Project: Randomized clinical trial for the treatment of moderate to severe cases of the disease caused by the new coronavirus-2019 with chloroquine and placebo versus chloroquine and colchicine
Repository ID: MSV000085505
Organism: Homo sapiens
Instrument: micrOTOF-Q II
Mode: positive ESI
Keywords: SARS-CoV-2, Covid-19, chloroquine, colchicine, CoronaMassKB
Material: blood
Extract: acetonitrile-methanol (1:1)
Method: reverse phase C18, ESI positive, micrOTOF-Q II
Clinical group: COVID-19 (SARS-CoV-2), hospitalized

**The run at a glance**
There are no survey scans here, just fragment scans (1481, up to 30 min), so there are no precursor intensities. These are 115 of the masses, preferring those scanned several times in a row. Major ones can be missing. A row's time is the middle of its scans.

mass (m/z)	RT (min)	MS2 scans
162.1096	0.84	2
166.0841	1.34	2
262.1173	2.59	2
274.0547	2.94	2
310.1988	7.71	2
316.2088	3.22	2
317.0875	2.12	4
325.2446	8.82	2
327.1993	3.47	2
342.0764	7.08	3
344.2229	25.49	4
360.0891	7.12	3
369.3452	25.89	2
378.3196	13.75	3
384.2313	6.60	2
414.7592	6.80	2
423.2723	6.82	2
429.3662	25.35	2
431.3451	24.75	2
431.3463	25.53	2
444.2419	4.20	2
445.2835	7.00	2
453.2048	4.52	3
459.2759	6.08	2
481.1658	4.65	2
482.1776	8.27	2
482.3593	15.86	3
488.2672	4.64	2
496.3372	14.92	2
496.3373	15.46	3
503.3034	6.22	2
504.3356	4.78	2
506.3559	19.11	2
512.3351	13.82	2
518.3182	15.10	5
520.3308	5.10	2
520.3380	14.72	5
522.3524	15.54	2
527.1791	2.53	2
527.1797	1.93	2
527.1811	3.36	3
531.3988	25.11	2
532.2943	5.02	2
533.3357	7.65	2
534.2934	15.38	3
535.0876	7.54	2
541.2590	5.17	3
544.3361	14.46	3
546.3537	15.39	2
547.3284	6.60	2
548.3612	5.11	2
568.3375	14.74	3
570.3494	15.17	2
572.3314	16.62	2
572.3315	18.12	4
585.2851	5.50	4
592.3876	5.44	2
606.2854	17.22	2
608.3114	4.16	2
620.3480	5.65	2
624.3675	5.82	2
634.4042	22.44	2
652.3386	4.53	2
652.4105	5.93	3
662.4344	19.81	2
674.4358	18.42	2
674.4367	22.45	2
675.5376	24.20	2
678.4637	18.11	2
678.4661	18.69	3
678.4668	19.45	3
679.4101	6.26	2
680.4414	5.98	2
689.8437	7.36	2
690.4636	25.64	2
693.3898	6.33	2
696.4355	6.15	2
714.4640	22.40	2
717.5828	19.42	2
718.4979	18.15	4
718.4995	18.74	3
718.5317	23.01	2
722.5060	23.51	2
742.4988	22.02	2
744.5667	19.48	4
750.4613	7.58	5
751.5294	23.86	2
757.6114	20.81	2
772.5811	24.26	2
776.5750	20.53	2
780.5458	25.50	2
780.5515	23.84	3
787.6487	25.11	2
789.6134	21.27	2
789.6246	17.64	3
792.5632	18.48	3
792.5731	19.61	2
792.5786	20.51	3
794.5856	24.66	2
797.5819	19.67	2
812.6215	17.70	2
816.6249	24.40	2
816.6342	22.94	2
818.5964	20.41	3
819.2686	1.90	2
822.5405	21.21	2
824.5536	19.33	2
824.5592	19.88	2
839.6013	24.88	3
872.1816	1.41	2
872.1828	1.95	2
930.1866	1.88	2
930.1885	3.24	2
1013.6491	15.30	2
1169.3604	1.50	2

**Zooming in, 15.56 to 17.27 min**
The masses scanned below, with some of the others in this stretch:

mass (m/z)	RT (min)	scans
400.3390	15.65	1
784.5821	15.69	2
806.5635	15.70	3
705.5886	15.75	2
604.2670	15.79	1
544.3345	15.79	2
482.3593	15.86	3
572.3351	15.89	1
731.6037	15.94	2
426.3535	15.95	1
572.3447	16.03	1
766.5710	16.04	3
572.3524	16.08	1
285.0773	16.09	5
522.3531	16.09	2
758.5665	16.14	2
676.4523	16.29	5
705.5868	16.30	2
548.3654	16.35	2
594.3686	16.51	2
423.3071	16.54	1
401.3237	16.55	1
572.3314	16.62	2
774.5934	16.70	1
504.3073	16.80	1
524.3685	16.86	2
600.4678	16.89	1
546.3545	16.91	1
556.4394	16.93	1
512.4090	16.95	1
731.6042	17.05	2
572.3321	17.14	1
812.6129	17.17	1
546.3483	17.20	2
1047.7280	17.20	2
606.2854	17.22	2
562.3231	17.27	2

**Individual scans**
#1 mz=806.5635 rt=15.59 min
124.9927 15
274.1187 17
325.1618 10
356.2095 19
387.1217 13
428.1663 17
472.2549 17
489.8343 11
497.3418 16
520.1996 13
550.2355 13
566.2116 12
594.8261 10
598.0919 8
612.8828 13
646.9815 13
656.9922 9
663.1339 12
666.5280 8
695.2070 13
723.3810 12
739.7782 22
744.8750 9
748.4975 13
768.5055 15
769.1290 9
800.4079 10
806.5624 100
Tentative composition C44H82NNaO8P+. This ion alone may not settle the call.

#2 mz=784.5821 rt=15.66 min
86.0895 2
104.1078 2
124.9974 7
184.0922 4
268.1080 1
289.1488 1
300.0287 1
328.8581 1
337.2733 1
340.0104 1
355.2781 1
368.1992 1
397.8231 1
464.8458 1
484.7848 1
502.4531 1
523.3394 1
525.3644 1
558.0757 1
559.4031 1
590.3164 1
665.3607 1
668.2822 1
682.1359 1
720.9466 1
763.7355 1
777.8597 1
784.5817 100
Tentative composition C44H83NO8P+.

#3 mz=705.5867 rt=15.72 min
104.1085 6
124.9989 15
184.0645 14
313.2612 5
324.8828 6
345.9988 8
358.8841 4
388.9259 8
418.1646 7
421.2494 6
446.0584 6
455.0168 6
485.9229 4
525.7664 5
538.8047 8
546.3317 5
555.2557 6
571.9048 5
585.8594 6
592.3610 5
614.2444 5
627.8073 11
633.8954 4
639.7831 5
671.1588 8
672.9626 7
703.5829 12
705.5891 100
Tentative composition C39H82N2O6P+.

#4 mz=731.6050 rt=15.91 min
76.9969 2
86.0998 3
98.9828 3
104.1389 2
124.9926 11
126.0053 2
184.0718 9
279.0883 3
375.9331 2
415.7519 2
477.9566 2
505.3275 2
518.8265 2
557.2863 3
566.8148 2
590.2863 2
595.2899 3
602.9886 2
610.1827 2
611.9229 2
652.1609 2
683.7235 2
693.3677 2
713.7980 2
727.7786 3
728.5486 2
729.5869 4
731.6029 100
Level 3: SM 36:1;O2 | C41H83N2O6P | [M+H]+.
Fragment ions: m/z 98.9828 H4O4P+; m/z 184.0718 C5H15NO4P+; m/z 731.6029 C41H84N2O6P+ precursor

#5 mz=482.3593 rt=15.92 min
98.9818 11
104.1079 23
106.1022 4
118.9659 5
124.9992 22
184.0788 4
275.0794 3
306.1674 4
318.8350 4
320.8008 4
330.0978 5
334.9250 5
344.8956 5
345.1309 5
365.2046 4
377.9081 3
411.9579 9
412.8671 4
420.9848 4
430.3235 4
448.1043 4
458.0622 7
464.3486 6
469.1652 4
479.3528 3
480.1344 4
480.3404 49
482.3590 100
Formula candidates: C24H53NO6P+, score 0.45. Mass differences fit H2O to 464.3486. Low-mass fragments fit 104.1079 C5H14NO+. Possible markers: 104.1079 (choline).

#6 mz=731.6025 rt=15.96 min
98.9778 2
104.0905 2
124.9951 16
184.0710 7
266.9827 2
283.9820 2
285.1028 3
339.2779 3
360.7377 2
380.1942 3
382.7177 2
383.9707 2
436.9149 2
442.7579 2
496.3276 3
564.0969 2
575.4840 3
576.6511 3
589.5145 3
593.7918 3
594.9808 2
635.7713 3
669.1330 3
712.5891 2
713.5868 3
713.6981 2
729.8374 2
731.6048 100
Tentative composition C41H84N2O6P+.

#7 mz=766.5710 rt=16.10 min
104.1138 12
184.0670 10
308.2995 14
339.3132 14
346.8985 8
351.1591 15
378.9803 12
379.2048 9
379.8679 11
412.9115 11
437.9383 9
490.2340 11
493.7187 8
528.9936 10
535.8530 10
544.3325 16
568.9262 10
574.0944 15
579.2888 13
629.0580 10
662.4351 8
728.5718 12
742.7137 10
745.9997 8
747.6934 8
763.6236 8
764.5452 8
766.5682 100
Tentative composition C44H81NO7P+.

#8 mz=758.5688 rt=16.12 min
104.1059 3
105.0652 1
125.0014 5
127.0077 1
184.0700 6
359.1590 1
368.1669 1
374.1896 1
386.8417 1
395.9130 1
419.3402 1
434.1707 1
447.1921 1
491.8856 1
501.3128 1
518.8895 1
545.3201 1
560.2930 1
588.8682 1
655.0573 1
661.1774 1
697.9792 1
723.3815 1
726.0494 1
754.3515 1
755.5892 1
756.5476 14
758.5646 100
Tentative composition C42H81NO8P+.

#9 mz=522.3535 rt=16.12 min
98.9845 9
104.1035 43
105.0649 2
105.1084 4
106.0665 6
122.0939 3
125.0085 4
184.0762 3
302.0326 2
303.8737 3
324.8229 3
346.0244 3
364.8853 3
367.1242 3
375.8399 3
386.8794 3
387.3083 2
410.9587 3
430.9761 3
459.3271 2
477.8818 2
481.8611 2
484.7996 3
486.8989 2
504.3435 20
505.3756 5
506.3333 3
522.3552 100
Ion formula C26H53NO7P+; adduct and structure open.

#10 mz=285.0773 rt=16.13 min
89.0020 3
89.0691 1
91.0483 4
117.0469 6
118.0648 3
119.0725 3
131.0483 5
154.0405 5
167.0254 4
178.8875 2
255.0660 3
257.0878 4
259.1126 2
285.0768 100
Tentative composition C16H14ClN2O+.
Fragment ions: m/z 118.0648 C8H8N+; m/z 131.0483 C9H7O+; m/z 154.0405 C8H9ClN+; m/z 167.0254 C9H8ClO+; m/z 255.0660 C15H12ClN2+; m/z 285.0768 C16H14ClN2O+ precursor

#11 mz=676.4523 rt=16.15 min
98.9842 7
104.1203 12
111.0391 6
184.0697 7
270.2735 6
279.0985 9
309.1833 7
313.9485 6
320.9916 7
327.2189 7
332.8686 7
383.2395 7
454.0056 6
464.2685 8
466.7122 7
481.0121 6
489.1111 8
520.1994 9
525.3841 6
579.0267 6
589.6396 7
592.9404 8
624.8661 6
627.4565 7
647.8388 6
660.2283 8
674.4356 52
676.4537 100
Tentative composition C35H67NO9P+.

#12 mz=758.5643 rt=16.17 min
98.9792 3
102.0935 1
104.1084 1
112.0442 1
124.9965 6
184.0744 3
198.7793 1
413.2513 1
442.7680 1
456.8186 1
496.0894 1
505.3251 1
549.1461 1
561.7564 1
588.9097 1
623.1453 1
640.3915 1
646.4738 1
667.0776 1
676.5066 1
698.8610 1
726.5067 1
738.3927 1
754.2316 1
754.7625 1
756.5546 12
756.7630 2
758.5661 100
Tentative composition C42H81NO8P+.

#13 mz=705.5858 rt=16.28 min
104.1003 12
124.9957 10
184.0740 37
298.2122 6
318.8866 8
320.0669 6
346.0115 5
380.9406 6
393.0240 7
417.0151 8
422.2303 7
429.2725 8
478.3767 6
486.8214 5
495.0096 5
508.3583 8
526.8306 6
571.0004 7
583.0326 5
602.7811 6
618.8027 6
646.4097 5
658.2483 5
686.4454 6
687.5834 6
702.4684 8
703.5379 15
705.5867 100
Fragments are those of a sphingomyelin. Mass fits SM 34:0;O2, C39H81N2O6P, as [M+H]+. Sum composition; the individual chains are not resolved.
Fragment ions: m/z 298.2122 C13H33NO4P+; m/z 687.5834 C39H80N2O5P+; m/z 705.5867 C39H82N2O6P+ precursor

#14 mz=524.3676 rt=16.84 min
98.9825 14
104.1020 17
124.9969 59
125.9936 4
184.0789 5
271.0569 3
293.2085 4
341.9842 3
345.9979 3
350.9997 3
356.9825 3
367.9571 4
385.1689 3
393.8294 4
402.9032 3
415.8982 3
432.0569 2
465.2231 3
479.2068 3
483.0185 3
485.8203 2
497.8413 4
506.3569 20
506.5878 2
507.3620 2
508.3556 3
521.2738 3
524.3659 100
Tentative composition C26H55NO7P+.

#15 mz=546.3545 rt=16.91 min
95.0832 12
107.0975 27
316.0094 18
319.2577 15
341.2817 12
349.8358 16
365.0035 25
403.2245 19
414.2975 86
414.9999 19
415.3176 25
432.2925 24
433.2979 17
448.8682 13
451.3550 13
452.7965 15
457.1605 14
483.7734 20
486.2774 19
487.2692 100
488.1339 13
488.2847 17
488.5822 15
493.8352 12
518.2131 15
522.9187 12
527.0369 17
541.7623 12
Ion formula C26H54NNaO7P+; adduct and structure open. This ion alone may not settle the call.

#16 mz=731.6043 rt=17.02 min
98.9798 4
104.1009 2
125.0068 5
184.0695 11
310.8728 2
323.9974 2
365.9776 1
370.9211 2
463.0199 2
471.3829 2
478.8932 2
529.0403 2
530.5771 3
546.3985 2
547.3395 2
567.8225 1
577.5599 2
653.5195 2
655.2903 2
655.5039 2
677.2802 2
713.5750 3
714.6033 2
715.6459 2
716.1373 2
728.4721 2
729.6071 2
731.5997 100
Tentative composition C41H84N2O6P+.

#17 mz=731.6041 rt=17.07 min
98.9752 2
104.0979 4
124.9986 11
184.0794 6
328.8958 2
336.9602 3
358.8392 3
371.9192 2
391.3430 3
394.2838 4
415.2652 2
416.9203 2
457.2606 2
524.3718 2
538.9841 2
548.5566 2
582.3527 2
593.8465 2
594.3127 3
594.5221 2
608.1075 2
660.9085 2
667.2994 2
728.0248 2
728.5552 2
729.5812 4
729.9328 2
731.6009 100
Tentative composition C41H84N2O6P+.

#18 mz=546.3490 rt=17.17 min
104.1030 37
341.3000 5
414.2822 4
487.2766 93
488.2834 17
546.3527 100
Tentatively the lipid LPC 18:0 (C26H54NO7P, [M+Na]+). This scan alone may not settle the call.
Fragment ions: m/z 487.2766 C23H45NaO7P+; m/z 546.3527 C26H54NNaO7P+ precursor

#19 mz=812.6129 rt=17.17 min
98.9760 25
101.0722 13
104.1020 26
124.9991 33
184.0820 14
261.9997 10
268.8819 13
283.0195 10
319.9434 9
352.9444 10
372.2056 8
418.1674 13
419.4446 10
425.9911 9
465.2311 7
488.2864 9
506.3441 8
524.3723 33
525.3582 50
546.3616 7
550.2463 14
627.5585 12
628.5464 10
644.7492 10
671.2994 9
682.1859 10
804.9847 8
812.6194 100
Tentatively the lipid PC 38:3 (C46H86NO8P, [M+H]+).

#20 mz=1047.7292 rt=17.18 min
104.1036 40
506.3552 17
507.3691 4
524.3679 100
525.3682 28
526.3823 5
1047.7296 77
Elutes with scan 18, and together they fit one molecule, C26H54NO7P, as [M+Na]+ there and [2M+H]+ here. So this ion is probably C52H109N2O14P2+.

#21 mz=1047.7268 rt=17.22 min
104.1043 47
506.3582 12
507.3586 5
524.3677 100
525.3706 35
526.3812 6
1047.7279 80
Appears at about the same time as scan 18, and together they fit one molecule, C26H54NO7P, as [M+Na]+ there and [2M+H]+ here. So this ion is probably C52H109N2O14P2+.

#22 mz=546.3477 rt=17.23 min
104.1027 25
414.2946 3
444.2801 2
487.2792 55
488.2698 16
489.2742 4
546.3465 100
Tentatively the lipid LPC 18:0 (C26H54NO7P, [M+Na]+). This scan alone may not settle the call.
Fragment ions: m/z 487.2792 C23H45NaO7P+; m/z 488.2698 C22H44NNaO7P+; m/z 546.3465 C26H54NNaO7P+ precursor

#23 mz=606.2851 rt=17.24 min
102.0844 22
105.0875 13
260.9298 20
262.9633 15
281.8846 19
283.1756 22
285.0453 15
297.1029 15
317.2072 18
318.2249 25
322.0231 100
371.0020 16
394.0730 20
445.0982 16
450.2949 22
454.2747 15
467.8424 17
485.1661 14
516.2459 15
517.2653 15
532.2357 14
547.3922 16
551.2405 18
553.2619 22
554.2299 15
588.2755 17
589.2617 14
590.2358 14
Mass differences fit NH3 to 589.2617, H2O to 588.2755.

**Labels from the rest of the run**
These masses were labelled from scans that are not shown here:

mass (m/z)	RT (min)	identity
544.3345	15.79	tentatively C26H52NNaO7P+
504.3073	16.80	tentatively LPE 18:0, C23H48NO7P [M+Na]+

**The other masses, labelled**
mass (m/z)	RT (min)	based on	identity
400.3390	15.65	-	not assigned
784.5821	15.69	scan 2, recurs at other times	tentatively C44H83NO8P+ (perhaps background, or a peak's tail)
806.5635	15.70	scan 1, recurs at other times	tentatively C44H82NNaO8P+ (perhaps background, or a peak's tail)
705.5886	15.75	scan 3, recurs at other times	tentatively C39H82N2O6P+ (perhaps background, or a peak's tail)
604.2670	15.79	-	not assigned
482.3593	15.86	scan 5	not assigned
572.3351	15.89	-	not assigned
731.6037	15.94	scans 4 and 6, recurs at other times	SM 36:1;O2, C41H83N2O6P [M+H]+ (perhaps background, or a peak's tail)
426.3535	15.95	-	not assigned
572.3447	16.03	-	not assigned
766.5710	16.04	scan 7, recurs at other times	tentatively C44H81NO7P+ (perhaps background, or a peak's tail)
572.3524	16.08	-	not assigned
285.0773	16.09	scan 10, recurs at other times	tentatively C16H14ClN2O+ (perhaps background, or a peak's tail)
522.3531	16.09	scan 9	probably C26H53NO7P+
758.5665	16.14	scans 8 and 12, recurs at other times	tentatively C42H81NO8P+ (perhaps background, or a peak's tail)
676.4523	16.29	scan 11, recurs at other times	tentatively C35H67NO9P+ (perhaps background, or a peak's tail)
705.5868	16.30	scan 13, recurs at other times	SM 34:0;O2, C39H81N2O6P [M+H]+ (perhaps background, or a peak's tail)
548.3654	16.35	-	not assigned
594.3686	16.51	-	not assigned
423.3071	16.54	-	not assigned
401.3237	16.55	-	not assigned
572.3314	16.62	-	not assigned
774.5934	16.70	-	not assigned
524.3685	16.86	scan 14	tentatively C26H55NO7P+
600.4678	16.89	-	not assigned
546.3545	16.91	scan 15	probably C26H54NNaO7P+
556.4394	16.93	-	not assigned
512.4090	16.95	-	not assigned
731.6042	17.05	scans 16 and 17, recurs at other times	tentatively C41H84N2O6P+ (perhaps background, or a peak's tail)
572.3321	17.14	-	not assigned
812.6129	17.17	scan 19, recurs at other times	tentatively PC 38:3, C46H86NO8P [M+H]+ (perhaps background, or a peak's tail)
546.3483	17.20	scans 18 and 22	tentatively LPC 18:0, C26H54NO7P [M+Na]+
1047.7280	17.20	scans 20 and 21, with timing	probably [2M+H]+ of the molecule that gives 546.3483 (tentatively LPC 18:0)
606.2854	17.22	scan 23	not assigned
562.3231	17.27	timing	probably [M+K]+ of the molecule that gives 546.3483 (tentatively LPC 18:0)

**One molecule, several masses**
- At 17.20 min, 3 masses probably come from one molecule, tentatively LPC 18:0 (C26H54NO7P): 546.3483 [M+Na]+, 562.3231 [M+K]+ and 1047.7280 [2M+H]+.